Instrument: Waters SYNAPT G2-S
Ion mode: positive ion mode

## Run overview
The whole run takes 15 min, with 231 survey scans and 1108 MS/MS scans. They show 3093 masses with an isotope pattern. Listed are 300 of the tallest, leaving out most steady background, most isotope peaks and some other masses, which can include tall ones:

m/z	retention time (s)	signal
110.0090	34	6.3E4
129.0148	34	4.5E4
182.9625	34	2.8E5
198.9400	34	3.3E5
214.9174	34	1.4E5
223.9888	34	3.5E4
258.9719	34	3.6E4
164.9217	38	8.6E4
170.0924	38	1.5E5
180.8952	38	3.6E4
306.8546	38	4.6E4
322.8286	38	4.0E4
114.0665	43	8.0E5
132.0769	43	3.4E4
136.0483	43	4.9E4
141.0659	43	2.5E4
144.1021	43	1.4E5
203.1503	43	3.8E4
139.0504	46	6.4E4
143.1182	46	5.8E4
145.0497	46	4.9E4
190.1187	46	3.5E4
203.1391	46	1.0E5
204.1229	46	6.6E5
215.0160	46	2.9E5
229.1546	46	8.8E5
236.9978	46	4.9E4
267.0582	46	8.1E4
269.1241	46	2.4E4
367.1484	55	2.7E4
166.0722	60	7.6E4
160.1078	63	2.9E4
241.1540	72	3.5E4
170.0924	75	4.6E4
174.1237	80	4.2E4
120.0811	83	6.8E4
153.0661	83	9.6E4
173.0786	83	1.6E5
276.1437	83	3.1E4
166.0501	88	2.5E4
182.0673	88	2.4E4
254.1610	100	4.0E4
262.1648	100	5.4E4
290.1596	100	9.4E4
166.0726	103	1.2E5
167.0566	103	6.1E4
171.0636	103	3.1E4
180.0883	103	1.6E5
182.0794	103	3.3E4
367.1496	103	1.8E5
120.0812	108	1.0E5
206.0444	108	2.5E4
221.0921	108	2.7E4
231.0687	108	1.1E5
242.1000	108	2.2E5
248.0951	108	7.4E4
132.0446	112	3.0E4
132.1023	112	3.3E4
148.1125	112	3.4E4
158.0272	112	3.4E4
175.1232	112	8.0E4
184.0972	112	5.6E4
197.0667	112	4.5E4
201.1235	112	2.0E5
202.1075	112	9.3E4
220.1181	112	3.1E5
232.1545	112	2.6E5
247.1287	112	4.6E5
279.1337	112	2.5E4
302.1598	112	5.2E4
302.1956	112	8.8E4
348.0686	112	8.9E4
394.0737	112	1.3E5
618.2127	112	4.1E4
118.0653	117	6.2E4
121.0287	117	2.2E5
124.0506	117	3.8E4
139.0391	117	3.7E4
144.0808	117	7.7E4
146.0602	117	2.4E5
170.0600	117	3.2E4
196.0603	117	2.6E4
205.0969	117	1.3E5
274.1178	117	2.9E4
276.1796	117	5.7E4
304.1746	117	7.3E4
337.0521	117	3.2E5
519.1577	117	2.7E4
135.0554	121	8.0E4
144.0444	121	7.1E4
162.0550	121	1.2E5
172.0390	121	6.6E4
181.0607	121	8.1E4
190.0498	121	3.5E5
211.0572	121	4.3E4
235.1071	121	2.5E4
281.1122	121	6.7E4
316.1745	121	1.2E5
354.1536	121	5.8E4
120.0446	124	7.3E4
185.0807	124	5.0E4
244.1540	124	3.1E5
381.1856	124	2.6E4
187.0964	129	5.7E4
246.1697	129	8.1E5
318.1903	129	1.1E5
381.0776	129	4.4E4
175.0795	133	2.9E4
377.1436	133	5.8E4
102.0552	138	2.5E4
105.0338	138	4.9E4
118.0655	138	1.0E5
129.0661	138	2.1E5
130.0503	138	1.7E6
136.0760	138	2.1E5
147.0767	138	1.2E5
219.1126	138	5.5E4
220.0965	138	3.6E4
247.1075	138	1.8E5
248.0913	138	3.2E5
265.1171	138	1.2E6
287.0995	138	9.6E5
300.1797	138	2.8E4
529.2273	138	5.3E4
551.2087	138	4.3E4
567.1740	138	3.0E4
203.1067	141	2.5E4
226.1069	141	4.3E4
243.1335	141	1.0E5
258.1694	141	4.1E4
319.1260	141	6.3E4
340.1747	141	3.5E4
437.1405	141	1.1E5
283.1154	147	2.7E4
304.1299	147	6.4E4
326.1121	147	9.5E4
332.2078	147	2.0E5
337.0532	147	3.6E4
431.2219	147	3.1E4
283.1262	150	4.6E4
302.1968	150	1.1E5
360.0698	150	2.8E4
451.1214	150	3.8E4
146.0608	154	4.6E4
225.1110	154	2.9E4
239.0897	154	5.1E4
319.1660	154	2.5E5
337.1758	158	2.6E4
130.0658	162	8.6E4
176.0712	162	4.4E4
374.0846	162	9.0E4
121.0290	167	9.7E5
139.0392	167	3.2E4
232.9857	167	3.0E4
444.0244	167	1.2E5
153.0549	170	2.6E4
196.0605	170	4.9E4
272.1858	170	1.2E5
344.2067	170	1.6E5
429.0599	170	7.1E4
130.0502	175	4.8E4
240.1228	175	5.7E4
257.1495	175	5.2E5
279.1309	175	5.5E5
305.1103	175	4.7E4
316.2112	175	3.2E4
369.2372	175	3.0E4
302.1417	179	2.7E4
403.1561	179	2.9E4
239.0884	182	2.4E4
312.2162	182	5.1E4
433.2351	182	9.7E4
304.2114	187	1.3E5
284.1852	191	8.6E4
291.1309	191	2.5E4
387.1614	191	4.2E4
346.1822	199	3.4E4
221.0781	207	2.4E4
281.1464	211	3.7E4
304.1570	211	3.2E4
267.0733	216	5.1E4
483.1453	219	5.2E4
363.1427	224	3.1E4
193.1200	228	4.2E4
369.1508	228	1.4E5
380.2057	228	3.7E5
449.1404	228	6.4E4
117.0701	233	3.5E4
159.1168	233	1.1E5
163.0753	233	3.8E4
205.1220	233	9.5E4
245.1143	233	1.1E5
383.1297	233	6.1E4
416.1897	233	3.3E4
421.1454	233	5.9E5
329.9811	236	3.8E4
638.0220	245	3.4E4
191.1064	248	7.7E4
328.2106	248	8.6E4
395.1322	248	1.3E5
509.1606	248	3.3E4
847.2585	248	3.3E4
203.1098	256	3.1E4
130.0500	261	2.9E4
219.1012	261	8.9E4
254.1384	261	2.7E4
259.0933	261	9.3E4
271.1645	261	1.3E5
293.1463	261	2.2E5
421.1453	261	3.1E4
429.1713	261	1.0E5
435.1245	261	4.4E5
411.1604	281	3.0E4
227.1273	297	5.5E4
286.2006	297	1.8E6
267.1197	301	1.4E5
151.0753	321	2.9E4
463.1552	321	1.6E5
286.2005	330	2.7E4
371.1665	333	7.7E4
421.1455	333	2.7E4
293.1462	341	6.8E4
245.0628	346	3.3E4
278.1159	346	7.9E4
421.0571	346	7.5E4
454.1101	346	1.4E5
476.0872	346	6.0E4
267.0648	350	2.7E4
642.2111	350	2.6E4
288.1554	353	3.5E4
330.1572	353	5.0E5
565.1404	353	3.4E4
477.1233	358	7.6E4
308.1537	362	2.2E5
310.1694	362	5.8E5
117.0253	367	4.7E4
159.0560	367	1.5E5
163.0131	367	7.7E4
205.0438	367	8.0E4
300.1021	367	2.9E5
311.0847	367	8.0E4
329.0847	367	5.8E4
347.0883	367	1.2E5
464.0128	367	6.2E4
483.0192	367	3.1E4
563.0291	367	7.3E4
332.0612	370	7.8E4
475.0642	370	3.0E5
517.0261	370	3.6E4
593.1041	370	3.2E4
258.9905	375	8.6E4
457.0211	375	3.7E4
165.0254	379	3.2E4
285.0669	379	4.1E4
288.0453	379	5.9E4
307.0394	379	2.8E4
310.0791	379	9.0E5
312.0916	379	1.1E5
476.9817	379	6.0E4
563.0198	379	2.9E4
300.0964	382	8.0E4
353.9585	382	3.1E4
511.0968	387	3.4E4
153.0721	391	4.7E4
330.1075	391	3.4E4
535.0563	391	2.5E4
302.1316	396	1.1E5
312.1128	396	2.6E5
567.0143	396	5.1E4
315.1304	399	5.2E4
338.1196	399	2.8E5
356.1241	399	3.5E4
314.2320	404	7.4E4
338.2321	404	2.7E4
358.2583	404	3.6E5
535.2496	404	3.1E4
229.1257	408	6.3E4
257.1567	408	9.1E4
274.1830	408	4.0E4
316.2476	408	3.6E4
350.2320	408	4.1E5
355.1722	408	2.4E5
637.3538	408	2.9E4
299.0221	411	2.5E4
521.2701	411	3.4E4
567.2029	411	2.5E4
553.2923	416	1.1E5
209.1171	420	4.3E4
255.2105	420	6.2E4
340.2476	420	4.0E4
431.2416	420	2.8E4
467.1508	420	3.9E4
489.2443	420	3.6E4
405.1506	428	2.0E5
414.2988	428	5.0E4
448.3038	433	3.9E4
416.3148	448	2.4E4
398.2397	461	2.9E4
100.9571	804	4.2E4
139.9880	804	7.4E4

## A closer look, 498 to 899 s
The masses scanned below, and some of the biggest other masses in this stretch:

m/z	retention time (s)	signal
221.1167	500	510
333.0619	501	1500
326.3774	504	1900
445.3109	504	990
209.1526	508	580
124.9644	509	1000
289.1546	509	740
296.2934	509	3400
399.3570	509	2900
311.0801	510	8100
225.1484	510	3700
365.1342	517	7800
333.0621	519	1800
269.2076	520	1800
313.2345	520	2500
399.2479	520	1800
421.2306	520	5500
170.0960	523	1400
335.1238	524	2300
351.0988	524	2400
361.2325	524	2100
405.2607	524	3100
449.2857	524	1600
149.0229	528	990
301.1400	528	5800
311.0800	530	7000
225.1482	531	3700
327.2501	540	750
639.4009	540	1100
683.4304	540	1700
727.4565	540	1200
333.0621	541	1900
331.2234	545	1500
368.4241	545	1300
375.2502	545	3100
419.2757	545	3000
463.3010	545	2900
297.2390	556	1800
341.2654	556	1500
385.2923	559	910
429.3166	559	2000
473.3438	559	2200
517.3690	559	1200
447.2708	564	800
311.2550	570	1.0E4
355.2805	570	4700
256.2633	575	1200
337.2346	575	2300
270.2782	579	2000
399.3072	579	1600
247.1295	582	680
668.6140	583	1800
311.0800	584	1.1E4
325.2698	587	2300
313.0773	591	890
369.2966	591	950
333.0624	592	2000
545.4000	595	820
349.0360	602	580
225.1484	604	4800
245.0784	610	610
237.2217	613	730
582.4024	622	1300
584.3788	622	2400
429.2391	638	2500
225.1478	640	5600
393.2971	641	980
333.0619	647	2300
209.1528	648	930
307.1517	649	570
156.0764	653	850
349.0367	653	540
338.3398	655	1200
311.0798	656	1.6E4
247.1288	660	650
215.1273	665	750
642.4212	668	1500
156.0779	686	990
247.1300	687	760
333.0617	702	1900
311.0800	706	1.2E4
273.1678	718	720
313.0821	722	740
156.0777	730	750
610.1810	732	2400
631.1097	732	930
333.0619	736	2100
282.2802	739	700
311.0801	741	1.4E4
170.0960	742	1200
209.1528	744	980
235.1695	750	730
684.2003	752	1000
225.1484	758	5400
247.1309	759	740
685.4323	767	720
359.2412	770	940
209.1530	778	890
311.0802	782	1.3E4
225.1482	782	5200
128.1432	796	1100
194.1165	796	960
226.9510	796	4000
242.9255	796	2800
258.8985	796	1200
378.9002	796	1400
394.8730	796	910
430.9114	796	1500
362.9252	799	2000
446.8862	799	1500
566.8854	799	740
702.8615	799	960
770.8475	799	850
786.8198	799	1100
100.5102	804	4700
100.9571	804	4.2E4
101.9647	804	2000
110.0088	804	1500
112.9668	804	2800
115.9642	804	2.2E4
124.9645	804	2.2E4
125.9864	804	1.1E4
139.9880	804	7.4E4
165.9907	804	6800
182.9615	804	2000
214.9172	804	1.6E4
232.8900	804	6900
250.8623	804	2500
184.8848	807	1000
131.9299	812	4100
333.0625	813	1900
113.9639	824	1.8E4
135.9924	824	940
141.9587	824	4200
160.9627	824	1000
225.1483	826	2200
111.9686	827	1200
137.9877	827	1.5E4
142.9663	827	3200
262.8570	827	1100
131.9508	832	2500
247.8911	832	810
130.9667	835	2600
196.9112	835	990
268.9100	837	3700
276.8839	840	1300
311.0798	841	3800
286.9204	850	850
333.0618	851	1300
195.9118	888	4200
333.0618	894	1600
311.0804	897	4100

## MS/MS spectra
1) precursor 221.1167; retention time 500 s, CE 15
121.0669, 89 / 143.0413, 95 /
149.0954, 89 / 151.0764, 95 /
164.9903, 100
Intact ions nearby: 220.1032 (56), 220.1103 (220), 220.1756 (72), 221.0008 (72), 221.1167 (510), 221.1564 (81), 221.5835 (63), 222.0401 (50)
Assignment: Ion formula probably C13H17O3+. The call may need more than this one scan. Much of the strong signal is not assigned to this ion. The spectrum may be mixed.

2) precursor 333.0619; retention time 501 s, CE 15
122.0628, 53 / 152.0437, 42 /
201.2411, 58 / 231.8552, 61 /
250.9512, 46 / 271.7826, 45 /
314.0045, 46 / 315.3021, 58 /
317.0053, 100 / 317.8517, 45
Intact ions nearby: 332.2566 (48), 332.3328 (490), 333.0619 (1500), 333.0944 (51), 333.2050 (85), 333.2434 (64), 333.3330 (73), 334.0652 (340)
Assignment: Composition C12H14N4NaO4S+; not identified further. Another ion of the same compound would help confirm this. Much of the strong signal is not assigned to this ion.

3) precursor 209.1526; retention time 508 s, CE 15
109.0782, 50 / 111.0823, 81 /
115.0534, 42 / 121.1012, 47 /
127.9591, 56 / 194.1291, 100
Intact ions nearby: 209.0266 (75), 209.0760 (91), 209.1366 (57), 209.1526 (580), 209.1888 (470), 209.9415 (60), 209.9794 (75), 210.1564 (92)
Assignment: Ion formula probably C13H21O2+. Possibly formed in the source. Much of the strong signal is not assigned to this ion. The spectrum may be mixed.

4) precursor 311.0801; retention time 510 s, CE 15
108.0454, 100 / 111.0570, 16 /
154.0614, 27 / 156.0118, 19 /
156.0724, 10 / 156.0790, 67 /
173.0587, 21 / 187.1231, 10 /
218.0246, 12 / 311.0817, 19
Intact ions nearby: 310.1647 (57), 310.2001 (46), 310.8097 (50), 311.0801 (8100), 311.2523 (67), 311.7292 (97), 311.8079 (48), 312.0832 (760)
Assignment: Fragment formulas: 218.0246 C6H8N3O4S+, 156.0118 C6H6NO2S+, 154.0614 C6H8N3O2+, 108.0454 C6H6NO+. Likely Sulfadimethoxine, COc1cc(NS(=O)(=O)c2ccc(N)cc2)nc(OC)n1 (C12H14N4O4S, [M+H]+).
Ranked candidates for C12H14N4O4S [M+H]+:
  Sulfadimethoxine, COc1cc(NS(=O)(=O)c2ccc(N)cc2)nc(OC)n1 (75%)
  Sulfadoxine, COc1ncnc(NS(=O)(=O)c2ccc(N)cc2)c1OC (8%)
  sulphamoprine, COc1cc(OC)nc(NS(=O)(=O)c2ccc(N)cc2)n1 (7%)
  none of these (10%)

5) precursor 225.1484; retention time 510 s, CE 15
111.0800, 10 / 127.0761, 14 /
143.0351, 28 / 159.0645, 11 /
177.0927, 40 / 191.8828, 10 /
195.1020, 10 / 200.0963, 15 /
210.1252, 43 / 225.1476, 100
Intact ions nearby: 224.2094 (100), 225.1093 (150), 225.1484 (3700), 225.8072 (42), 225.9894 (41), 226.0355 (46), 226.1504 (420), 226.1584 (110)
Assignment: Ion formula probably C13H21O3+. The call may need more than this one scan.

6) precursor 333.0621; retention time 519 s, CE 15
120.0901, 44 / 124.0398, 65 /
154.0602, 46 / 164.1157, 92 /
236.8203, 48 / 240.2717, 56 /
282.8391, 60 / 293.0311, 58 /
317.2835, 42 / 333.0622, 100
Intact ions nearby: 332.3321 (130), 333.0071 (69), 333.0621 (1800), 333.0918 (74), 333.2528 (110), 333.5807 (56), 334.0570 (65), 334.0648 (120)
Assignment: Composition C12H14N4NaO4S+; not identified further. Another ion of the same compound would help confirm this. Much of the strong signal is not assigned to this ion.

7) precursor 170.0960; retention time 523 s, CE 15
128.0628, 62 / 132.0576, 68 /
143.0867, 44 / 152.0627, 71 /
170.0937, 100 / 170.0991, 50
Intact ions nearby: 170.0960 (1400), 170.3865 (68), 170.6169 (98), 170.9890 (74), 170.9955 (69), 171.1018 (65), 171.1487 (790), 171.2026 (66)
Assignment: Composition C12H12N+; not identified further.

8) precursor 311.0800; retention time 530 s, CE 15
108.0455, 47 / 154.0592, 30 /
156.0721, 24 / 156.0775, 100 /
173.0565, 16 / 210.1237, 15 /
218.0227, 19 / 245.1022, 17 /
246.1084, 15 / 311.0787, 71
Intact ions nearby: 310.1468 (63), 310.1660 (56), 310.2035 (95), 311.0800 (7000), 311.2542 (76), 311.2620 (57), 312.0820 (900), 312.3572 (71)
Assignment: Assigned product ions: 218.0227 C6H8N3O4S+, 156.0775 C6H10N3O2+, 108.0455 C6H6NO+. Tentatively Sulfadimethoxine, COc1cc(NS(=O)(=O)c2ccc(N)cc2)nc(OC)n1 (C12H14N4O4S, [M+H]+). Class: Benzene and substituted derivatives.
Ranked candidates for C12H14N4O4S [M+H]+:
  Sulfadimethoxine, COc1cc(NS(=O)(=O)c2ccc(N)cc2)nc(OC)n1 (61%)
  Sulfadoxine, COc1ncnc(NS(=O)(=O)c2ccc(N)cc2)c1OC (12%)
  sulphamoprine, COc1cc(OC)nc(NS(=O)(=O)c2ccc(N)cc2)n1 (7%)
  none of these (20%)

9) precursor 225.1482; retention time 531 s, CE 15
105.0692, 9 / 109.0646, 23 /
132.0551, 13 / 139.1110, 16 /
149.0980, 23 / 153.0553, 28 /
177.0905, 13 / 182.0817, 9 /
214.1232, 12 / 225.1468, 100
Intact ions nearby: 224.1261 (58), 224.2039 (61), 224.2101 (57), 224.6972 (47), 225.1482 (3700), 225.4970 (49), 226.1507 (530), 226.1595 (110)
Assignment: Peaks explained: 153.0553 C8H9O3+, 109.0646 C7H9O+. Ion formula probably C13H21O3+.

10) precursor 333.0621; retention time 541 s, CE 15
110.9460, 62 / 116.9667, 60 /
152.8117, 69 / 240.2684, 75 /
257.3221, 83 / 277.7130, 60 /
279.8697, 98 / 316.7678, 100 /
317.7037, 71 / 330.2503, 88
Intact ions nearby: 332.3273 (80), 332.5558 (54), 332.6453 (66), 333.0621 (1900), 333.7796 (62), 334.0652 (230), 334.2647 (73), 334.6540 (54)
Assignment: Ion formula probably C12H14N4NaO4S+. Another ion of the same compound would help confirm this. Much of the strong signal is not assigned to this ion.

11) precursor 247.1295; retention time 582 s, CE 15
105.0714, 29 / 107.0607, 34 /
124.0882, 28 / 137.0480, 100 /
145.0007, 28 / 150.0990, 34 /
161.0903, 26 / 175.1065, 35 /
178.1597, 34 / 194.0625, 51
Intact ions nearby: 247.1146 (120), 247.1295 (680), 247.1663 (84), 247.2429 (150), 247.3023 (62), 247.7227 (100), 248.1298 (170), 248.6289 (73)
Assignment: Ion formula probably C13H20NaO3+. Another ion of the same compound would help confirm this. Much of the strong signal is not assigned to this ion. The spectrum may be mixed.

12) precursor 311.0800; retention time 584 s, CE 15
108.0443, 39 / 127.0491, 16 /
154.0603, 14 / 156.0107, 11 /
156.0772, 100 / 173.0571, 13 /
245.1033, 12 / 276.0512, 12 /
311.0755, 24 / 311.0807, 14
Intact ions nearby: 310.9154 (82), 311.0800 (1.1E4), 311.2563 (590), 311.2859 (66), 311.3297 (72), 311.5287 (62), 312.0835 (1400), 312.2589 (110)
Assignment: Likely Sulfadimethoxine, COc1cc(NS(=O)(=O)c2ccc(N)cc2)nc(OC)n1 (C12H14N4O4S, [M+H]+). Class: Benzene and substituted derivatives.
Ranked candidates for C12H14N4O4S [M+H]+:
  Sulfadimethoxine, COc1cc(NS(=O)(=O)c2ccc(N)cc2)nc(OC)n1 (75%)
  sulphamoprine, COc1cc(OC)nc(NS(=O)(=O)c2ccc(N)cc2)n1 (12%)
  Sulfadoxine, COc1ncnc(NS(=O)(=O)c2ccc(N)cc2)c1OC (8%)
  none of these (5%)

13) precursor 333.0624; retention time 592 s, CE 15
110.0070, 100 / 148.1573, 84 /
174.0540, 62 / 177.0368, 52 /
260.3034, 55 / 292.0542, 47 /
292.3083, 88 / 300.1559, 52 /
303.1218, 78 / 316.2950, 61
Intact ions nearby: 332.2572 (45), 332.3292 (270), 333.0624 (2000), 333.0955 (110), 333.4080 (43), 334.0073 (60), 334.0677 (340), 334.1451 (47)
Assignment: Composition C12H14N4NaO4S+; not identified further. Another ion of the same compound would help confirm this. Much of the strong signal is not assigned to this ion.

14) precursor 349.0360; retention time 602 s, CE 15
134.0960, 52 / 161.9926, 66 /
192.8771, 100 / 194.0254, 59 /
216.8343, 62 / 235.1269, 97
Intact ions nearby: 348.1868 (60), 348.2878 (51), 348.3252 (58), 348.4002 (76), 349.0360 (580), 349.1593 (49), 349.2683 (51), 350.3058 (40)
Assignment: Ion formula probably C12H14KN4O4S+. Another ion of the same compound would help confirm this. Much of the strong signal is not assigned to this ion.

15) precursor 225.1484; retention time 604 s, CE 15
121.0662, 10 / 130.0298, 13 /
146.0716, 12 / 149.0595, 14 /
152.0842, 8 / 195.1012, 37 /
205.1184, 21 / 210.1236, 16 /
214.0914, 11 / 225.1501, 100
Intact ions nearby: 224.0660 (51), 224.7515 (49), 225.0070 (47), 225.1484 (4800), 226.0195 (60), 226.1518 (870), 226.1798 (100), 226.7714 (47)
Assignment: Ion formula probably C13H21O3+.

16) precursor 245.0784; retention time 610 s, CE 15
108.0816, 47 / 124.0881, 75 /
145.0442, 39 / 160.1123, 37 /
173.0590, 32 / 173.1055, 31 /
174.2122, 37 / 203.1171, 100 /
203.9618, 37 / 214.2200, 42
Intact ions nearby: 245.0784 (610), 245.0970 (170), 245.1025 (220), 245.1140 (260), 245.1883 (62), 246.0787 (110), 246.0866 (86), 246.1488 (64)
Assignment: No confident match or formula. The spectrum may be mixed.

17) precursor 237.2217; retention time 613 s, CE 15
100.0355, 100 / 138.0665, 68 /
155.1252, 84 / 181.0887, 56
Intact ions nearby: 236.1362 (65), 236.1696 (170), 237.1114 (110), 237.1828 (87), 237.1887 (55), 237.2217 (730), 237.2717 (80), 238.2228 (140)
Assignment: Ion formula probably C16H29O+. Much of the strong signal is not assigned to this ion. The spectrum may be mixed.

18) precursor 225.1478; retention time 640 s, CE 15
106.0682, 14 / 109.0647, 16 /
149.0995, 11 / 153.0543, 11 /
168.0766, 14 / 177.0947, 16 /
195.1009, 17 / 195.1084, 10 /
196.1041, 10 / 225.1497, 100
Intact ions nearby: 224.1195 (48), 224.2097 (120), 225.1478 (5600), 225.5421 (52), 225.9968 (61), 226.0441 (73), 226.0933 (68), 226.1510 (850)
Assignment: Ion formula probably C13H21O3+.

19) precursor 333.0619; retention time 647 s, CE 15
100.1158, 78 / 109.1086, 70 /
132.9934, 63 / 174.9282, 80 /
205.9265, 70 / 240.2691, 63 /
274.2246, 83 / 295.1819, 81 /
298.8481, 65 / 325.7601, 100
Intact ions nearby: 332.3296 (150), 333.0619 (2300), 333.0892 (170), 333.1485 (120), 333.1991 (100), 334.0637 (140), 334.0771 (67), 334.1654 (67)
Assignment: Ion formula probably C12H14N4NaO4S+. Another ion of the same compound would help confirm this. Much of the strong signal is not assigned to this ion.

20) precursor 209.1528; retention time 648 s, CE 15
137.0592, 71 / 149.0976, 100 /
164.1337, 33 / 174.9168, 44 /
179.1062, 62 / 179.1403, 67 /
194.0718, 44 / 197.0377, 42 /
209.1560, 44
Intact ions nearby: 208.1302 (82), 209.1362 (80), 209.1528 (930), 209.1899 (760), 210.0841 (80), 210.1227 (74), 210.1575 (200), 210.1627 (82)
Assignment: Ion formula probably C13H21O2+. A better scan would help confirm this. The spectrum may be mixed.
Ranked candidates for C13H20O2 [M+H]+:
  (2-(1-Propoxyethoxy)ethyl)benzene, CCCOC(C)OCCc1ccccc1 (23%)
  none of these (77%)

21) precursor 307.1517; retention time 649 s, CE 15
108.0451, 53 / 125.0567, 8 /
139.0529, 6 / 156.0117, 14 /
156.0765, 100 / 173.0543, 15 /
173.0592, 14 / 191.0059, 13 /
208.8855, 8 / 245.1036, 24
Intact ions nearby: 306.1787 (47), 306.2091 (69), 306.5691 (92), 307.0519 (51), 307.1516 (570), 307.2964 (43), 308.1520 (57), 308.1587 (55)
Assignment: Unassigned. The spectrum may be mixed.

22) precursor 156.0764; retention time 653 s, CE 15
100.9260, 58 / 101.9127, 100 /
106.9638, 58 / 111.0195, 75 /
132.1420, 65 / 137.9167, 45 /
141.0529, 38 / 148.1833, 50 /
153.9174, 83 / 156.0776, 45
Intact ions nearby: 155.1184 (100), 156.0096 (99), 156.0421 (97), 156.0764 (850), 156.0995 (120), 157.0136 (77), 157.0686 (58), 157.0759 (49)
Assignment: Mass differences fit C2H7N to 111.0195. Composition C6H10N3O2+; not identified further. Possibly formed in the source. Much of the strong signal is not assigned to this ion.

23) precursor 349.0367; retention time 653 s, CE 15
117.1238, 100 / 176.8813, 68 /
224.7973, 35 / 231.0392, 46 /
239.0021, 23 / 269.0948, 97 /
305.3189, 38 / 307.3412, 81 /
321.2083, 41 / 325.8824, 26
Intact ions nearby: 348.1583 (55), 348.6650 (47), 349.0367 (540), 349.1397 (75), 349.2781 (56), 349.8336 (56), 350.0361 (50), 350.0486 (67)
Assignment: Ion formula probably C12H14KN4O4S+. Another ion of the same compound would help confirm this. Much of the strong signal is not assigned to this ion.

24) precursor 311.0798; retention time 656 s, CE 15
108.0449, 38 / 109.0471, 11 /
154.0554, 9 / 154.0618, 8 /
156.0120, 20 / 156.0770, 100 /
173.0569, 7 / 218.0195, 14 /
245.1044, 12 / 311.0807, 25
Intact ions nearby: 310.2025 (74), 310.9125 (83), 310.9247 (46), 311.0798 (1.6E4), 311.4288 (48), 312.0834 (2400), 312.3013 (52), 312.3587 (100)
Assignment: Fragments: 245.1044 C12H13N4O2+, 173.0569 C6H9N2O4+, 156.0770 C6H10N3O2+, 156.0120 C6H6NO2S+, 154.0618 C6H8N3O2+, 108.0449 C6H6NO+. Likely Sulfadimethoxine, COc1cc(NS(=O)(=O)c2ccc(N)cc2)nc(OC)n1 (C12H14N4O4S, [M+H]+).
Ranked candidates for C12H14N4O4S [M+H]+:
  Sulfadimethoxine, COc1cc(NS(=O)(=O)c2ccc(N)cc2)nc(OC)n1 (75%)
  sulphamoprine, COc1cc(OC)nc(NS(=O)(=O)c2ccc(N)cc2)n1 (16%)
  Sulfadoxine, COc1ncnc(NS(=O)(=O)c2ccc(N)cc2)c1OC (4%)
  none of these (5%)

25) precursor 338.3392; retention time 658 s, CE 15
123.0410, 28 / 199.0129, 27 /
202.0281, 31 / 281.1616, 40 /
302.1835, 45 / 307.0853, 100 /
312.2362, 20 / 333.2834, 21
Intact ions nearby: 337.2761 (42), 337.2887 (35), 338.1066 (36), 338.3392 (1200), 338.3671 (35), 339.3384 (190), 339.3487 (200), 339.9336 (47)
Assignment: Ion formula probably C22H44NO+. A better scan would help confirm this. Much of the strong signal is not assigned to this ion.

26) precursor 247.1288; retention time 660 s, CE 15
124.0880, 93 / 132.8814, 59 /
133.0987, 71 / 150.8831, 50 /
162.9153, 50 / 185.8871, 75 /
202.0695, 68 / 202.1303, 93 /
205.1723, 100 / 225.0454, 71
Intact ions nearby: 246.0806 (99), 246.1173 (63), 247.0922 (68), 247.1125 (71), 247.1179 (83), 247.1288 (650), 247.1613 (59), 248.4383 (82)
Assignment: Ion formula probably C13H20NaO3+. Another ion of the same compound would help confirm this. Much of the strong signal is not assigned to this ion. The spectrum may be mixed.

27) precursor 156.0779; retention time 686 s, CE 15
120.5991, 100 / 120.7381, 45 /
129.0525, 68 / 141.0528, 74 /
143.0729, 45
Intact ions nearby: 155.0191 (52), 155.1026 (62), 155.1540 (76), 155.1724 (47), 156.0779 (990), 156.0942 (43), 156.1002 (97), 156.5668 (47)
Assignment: Ion formula probably C6H10N3O2+. Possibly formed in the source. Much of the strong signal is not assigned to this ion.

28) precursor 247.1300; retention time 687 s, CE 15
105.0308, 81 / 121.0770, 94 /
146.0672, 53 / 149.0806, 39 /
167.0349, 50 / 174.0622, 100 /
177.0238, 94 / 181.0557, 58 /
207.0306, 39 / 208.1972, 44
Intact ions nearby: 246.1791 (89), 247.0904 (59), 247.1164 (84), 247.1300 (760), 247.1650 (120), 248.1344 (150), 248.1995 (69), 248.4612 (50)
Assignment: Composition C13H20NaO3+; not identified further. Another ion of the same compound would help confirm this. Much of the strong signal is not assigned to this ion.

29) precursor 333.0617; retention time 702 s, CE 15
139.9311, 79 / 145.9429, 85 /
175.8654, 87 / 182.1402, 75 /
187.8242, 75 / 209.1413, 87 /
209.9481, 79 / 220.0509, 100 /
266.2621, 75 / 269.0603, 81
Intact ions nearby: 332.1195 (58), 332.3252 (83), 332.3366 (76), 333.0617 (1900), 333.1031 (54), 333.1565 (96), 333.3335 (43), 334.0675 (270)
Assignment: Composition C12H14N4NaO4S+; not identified further. Another ion of the same compound would help confirm this. Much of the strong signal is not assigned to this ion.

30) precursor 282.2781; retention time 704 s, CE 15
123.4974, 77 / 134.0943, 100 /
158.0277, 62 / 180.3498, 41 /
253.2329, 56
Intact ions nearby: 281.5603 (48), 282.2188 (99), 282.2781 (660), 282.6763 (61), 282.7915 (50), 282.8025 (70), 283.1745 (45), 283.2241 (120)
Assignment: Ion formula probably C18H36NO+. Much of the strong signal is not assigned to this ion. The spectrum may be mixed.

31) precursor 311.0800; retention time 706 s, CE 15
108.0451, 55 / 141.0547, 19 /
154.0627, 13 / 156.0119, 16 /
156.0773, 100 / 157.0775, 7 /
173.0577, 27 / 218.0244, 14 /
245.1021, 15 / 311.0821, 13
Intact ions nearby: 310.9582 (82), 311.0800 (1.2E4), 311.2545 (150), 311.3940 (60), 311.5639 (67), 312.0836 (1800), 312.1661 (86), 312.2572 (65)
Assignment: Fragment formulas: 156.0773 C6H10N3O2+, 156.0119 C6H6NO2S+, 141.0547 C7H9O3+, 108.0451 C6H6NO+. Tentatively Sulfadimethoxine, COc1cc(NS(=O)(=O)c2ccc(N)cc2)nc(OC)n1 (C12H14N4O4S, [M+H]+). Class: Benzene and substituted derivatives.
Ranked candidates for C12H14N4O4S [M+H]+:
  Sulfadimethoxine, COc1cc(NS(=O)(=O)c2ccc(N)cc2)nc(OC)n1 (65%)
  sulphamoprine, COc1cc(OC)nc(NS(=O)(=O)c2ccc(N)cc2)n1 (9%)
  Sulfadoxine, COc1ncnc(NS(=O)(=O)c2ccc(N)cc2)c1OC (5%)
  none of these (21%)

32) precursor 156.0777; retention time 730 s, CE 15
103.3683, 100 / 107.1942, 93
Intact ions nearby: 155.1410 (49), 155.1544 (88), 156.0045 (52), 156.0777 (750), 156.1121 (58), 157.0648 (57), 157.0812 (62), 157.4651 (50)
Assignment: Ion formula probably C6H10N3O2+. A better scan would help confirm this. Much of the strong signal is not assigned to this ion.

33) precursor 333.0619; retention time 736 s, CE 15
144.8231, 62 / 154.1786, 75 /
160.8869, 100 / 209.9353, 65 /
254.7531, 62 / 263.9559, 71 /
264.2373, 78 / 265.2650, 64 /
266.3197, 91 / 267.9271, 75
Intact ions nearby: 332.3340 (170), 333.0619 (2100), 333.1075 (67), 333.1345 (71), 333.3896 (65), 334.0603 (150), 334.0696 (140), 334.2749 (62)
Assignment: Composition C12H14N4NaO4S+; not identified further. Another ion of the same compound would help confirm this. Much of the strong signal is not assigned to this ion.

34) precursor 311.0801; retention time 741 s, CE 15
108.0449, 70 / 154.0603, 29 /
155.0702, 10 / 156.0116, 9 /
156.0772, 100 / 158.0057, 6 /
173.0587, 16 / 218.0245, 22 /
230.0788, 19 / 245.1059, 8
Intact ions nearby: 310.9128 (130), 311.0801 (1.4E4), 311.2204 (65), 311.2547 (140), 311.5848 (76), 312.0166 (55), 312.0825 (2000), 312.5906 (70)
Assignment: Tentatively Sulfadimethoxine, COc1cc(NS(=O)(=O)c2ccc(N)cc2)nc(OC)n1 (C12H14N4O4S, [M+H]+).
Ranked candidates for C12H14N4O4S [M+H]+:
  Sulfadimethoxine, COc1cc(NS(=O)(=O)c2ccc(N)cc2)nc(OC)n1 (66%)
  sulphamoprine, COc1cc(OC)nc(NS(=O)(=O)c2ccc(N)cc2)n1 (9%)
  Sulfadoxine, COc1ncnc(NS(=O)(=O)c2ccc(N)cc2)c1OC (5%)
  none of these (20%)

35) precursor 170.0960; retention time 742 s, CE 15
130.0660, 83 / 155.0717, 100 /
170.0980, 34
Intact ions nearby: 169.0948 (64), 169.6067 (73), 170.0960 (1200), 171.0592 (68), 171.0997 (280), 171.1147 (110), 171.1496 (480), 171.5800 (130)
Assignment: Composition C12H12N+; not identified further.

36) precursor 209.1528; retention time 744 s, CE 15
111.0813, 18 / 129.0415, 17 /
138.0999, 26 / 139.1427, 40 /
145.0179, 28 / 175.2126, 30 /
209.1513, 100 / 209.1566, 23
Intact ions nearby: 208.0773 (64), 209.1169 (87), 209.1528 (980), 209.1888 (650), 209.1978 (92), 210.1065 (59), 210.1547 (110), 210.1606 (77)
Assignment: Ion formula probably C13H21O2+. A better scan would help confirm this. The spectrum may be mixed.

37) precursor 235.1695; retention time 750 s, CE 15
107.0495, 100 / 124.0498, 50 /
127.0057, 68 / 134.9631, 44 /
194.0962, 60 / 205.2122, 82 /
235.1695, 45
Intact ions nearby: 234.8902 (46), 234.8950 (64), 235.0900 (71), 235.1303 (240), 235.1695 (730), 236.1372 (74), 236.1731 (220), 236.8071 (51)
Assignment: Ion formula probably C15H23O2+. Much of the strong signal is not assigned to this ion. The spectrum may be mixed.

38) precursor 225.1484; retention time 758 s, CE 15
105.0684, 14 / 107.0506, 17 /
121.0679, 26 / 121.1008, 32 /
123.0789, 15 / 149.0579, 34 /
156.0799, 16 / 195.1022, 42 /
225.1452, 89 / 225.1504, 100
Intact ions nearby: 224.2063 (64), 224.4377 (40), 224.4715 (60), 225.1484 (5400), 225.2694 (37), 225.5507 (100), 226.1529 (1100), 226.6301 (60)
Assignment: Peaks explained: 195.1022 C11H15O3+, 121.1008 C9H13+, 107.0506 C7H7O+. Ion formula probably C13H21O3+.

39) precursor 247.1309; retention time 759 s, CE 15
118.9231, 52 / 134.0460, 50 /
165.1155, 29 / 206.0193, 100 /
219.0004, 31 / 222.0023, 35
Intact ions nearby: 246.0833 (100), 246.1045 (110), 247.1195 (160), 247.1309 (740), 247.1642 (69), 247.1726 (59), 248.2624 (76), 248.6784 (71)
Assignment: Ion formula probably C13H20NaO3+. Another ion of the same compound would help confirm this. Much of the strong signal is not assigned to this ion.

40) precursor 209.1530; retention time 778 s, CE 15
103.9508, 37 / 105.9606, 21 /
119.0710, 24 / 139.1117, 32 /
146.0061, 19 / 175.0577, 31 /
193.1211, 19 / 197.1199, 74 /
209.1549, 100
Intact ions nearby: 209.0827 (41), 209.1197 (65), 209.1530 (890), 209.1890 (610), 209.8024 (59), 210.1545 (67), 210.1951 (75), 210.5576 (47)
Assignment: Ion formula probably C13H21O2+. A better scan would help confirm this. Much of the strong signal is not assigned to this ion. The spectrum may be mixed.

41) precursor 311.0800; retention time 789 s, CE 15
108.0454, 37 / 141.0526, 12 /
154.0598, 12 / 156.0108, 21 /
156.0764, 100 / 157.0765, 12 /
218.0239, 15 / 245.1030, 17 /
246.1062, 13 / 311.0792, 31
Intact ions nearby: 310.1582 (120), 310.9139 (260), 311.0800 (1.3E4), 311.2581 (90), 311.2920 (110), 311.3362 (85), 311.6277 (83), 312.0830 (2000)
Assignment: Composition C12H15N4O4S+; not identified further. A better scan would help confirm this.

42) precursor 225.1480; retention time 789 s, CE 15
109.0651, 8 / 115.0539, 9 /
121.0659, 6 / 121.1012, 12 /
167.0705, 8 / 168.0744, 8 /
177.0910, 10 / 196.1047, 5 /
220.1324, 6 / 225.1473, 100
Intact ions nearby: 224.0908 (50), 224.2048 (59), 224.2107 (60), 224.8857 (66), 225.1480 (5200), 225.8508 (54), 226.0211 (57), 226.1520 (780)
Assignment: Ion formula probably C13H21O3+. A better scan would help confirm this.

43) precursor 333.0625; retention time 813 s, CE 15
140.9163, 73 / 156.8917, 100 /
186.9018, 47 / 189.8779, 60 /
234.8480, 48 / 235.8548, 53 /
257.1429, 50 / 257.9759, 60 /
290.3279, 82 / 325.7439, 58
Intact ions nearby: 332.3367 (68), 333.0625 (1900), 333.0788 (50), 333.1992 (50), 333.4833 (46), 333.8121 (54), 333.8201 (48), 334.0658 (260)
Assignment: Composition C12H14N4NaO4S+; not identified further. Another ion of the same compound would help confirm this. Much of the strong signal is not assigned to this ion.

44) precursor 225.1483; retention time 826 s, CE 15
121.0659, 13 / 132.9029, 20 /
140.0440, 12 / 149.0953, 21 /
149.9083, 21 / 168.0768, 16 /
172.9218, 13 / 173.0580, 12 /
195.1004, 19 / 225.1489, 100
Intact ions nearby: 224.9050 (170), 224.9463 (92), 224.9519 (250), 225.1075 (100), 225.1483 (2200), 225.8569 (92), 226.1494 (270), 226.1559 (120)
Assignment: Peaks explained: 195.1004 C11H15O3+, 149.0953 C10H13O+. Ion formula probably C13H21O3+.

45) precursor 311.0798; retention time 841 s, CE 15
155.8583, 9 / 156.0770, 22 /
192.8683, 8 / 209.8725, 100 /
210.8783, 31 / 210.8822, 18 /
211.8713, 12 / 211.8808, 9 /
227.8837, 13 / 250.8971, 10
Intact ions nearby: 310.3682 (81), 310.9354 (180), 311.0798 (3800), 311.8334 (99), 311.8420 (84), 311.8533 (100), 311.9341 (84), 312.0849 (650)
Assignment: Ion formula probably C12H15N4O4S+. A better scan would help confirm this. Much of the strong signal is not assigned to this ion.

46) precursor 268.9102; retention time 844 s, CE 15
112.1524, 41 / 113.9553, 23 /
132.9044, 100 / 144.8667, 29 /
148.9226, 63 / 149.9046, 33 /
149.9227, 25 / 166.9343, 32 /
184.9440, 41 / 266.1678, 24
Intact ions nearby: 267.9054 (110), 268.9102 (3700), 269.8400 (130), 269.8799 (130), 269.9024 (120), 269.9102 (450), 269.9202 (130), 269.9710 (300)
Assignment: Ion formula probably C4H7KO5PS2+. Much of the strong signal is not assigned to this ion.

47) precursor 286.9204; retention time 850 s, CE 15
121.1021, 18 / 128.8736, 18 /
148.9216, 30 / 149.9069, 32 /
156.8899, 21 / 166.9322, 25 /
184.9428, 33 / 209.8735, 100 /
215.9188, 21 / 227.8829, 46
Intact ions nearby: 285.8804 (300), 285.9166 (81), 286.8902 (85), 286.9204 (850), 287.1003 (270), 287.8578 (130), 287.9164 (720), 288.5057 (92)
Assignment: Unknown. The spectrum may be mixed.

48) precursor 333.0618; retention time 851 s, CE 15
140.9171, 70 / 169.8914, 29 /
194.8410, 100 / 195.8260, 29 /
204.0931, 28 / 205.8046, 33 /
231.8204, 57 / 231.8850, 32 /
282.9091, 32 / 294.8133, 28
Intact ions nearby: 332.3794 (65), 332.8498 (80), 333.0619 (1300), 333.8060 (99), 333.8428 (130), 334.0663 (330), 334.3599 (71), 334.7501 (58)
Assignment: Ion formula probably C12H14N4NaO4S+. Another ion of the same compound would help confirm this. Much of the strong signal is not assigned to this ion.

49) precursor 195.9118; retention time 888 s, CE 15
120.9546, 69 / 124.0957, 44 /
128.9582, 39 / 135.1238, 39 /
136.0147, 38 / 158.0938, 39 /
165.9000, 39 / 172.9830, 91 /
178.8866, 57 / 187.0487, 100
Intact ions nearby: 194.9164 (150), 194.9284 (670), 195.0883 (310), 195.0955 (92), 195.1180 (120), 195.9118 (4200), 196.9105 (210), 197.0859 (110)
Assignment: Mass differences fit NH3 to 178.8866.

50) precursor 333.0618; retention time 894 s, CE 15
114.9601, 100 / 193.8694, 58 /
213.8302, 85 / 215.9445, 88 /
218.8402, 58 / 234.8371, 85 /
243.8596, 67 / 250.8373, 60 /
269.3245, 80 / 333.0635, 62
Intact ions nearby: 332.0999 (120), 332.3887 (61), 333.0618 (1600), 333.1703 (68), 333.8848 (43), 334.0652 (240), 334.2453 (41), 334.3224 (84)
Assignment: Ion formula probably C12H14N4NaO4S+. Another ion of the same compound would help confirm this. Much of the strong signal is not assigned to this ion.

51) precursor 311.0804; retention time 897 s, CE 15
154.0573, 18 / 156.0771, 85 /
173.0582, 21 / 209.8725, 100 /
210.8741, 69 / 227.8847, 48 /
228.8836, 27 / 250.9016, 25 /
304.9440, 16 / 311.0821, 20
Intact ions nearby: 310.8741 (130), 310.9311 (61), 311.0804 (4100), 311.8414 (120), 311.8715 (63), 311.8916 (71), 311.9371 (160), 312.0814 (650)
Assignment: Ion formula probably C12H15N4O4S+. Much of the strong signal is not assigned to this ion.

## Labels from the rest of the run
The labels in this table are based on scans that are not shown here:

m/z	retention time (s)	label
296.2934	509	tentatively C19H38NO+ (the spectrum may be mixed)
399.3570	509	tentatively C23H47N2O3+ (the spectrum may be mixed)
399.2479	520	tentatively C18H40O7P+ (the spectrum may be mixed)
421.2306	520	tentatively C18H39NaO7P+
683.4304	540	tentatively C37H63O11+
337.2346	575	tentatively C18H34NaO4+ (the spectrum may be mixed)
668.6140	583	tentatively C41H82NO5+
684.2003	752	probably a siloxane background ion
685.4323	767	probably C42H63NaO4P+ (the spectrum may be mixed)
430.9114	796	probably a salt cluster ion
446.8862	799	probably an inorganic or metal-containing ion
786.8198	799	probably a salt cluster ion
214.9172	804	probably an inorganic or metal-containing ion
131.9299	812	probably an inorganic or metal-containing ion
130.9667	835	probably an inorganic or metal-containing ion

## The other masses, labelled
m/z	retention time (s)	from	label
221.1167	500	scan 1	tentatively C13H17O3+ (the spectrum may be mixed)
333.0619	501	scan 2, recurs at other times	probably C12H14N4NaO4S+ (the spectrum may be mixed) (perhaps background, or a peak's tail)
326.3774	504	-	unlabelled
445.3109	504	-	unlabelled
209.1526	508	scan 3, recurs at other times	tentatively C13H21O2+ (the spectrum may be mixed) (perhaps background, or a peak's tail)
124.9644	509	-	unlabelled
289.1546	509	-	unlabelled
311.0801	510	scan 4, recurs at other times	likely Sulfadimethoxine, C12H14N4O4S [M+H]+, often an added standard (perhaps background, or a peak's tail)
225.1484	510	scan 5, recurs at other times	tentatively C13H21O3+ (perhaps background, or a peak's tail)
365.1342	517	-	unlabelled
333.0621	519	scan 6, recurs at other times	probably C12H14N4NaO4S+ (the spectrum may be mixed) (perhaps background, or a peak's tail)
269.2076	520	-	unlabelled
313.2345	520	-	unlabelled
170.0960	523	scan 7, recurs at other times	C12H12N+ (perhaps background, or a peak's tail)
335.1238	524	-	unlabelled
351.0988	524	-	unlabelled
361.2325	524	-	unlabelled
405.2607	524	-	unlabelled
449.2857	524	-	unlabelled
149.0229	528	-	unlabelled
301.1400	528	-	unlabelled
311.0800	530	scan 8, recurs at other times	tentatively Sulfadimethoxine, C12H14N4O4S [M+H]+, often an added standard (perhaps background, or a peak's tail)
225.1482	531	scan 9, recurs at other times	tentatively C13H21O3+ (perhaps background, or a peak's tail)
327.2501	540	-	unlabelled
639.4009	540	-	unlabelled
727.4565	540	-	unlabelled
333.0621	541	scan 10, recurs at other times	tentatively C12H14N4NaO4S+ (the spectrum may be mixed) (perhaps background, or a peak's tail)
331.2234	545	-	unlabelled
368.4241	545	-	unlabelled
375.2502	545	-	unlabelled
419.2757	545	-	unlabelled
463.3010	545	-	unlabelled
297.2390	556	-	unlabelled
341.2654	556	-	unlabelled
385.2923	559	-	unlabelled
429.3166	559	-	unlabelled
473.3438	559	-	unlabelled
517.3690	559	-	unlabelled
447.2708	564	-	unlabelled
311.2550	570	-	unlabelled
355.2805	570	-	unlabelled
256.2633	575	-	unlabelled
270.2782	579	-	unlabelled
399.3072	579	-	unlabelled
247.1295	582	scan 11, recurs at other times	tentatively C13H20NaO3+ (the spectrum may be mixed) (perhaps background, or a peak's tail)
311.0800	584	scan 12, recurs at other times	likely Sulfadimethoxine, C12H14N4O4S [M+H]+, often an added standard (perhaps background, or a peak's tail)
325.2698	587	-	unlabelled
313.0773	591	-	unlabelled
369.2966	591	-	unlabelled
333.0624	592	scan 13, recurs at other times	probably C12H14N4NaO4S+ (the spectrum may be mixed) (perhaps background, or a peak's tail)
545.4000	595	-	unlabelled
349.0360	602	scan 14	tentatively C12H14KN4O4S+ (the spectrum may be mixed)
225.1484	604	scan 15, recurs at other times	tentatively C13H21O3+ (perhaps background, or a peak's tail)
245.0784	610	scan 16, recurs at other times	unlabelled (perhaps background, or a peak's tail)
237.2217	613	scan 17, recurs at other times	tentatively C16H29O+ (the spectrum may be mixed) (perhaps background, or a peak's tail)
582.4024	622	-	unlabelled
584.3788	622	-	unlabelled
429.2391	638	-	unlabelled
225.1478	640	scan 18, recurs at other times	tentatively C13H21O3+ (perhaps background, or a peak's tail)
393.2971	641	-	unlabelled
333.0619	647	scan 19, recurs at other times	tentatively C12H14N4NaO4S+ (the spectrum may be mixed) (perhaps background, or a peak's tail)
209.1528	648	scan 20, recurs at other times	tentatively C13H21O2+ (the spectrum may be mixed) (perhaps background, or a peak's tail)
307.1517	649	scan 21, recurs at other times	unlabelled (perhaps background, or a peak's tail)
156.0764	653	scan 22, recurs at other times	probably C6H10N3O2+ (the spectrum may be mixed) (perhaps background, or a peak's tail)
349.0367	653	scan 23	tentatively C12H14KN4O4S+ (the spectrum may be mixed)
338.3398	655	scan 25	tentatively C22H44NO+ (the spectrum may be mixed)
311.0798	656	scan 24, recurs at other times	likely Sulfadimethoxine, C12H14N4O4S [M+H]+, often an added standard (perhaps background, or a peak's tail)
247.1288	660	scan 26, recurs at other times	tentatively C13H20NaO3+ (the spectrum may be mixed) (perhaps background, or a peak's tail)
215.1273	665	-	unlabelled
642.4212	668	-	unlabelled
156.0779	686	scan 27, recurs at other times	tentatively C6H10N3O2+ (the spectrum may be mixed) (perhaps background, or a peak's tail)
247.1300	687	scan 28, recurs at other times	probably C13H20NaO3+ (the spectrum may be mixed) (perhaps background, or a peak's tail)
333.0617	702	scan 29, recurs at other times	probably C12H14N4NaO4S+ (the spectrum may be mixed) (perhaps background, or a peak's tail)
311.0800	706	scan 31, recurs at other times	tentatively Sulfadimethoxine, C12H14N4O4S [M+H]+, often an added standard (perhaps background, or a peak's tail)
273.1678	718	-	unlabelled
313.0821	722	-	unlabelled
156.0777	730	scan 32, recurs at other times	tentatively C6H10N3O2+ (the spectrum may be mixed) (perhaps background, or a peak's tail)
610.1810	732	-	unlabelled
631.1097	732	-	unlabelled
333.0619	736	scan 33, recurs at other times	probably C12H14N4NaO4S+ (the spectrum may be mixed) (perhaps background, or a peak's tail)
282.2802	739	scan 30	tentatively C18H36NO+ (the spectrum may be mixed)
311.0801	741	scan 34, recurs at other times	tentatively Sulfadimethoxine, C12H14N4O4S [M+H]+, often an added standard (perhaps background, or a peak's tail)
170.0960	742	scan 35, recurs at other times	C12H12N+ (perhaps background, or a peak's tail)
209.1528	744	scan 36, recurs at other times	tentatively C13H21O2+ (the spectrum may be mixed) (perhaps background, or a peak's tail)
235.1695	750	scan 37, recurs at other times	tentatively C15H23O2+ (the spectrum may be mixed) (perhaps background, or a peak's tail)
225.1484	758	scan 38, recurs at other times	tentatively C13H21O3+ (perhaps background, or a peak's tail)
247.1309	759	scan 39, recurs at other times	tentatively C13H20NaO3+ (the spectrum may be mixed) (perhaps background, or a peak's tail)
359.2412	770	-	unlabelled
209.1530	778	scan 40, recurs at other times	tentatively C13H21O2+ (the spectrum may be mixed) (perhaps background, or a peak's tail)
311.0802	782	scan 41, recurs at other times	probably C12H15N4O4S+ (perhaps background, or a peak's tail)
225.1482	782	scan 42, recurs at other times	tentatively C13H21O3+ (perhaps background, or a peak's tail)
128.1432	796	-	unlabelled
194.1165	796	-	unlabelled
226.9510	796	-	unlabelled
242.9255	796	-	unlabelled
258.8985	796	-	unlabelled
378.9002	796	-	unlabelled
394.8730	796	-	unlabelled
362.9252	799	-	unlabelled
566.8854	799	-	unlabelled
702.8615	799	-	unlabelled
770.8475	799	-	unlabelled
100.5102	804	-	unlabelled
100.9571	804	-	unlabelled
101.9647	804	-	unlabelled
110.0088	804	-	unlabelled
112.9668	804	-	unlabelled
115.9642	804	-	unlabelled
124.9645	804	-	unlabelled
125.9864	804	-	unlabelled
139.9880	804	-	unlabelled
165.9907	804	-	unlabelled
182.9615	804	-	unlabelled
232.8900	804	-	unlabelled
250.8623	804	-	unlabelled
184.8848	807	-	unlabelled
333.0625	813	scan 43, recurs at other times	probably C12H14N4NaO4S+ (the spectrum may be mixed) (perhaps background, or a peak's tail)
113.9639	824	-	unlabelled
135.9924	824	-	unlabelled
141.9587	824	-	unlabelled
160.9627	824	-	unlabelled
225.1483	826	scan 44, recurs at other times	tentatively C13H21O3+ (perhaps background, or a peak's tail)
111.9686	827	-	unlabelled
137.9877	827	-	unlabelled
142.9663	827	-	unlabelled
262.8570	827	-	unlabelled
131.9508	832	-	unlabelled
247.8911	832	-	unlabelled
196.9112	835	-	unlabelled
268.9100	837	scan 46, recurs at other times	tentatively C4H7KO5PS2+ (the spectrum may be mixed) (perhaps background, or a peak's tail)
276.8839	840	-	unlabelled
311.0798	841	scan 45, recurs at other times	tentatively C12H15N4O4S+ (the spectrum may be mixed) (perhaps background, or a peak's tail)
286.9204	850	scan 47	unlabelled
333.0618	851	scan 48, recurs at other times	tentatively C12H14N4NaO4S+ (the spectrum may be mixed) (perhaps background, or a peak's tail)
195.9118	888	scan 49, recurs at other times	unlabelled (perhaps background, or a peak's tail)
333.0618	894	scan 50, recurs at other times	tentatively C12H14N4NaO4S+ (the spectrum may be mixed) (perhaps background, or a peak's tail)
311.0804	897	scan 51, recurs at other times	tentatively C12H15N4O4S+ (the spectrum may be mixed) (perhaps background, or a peak's tail)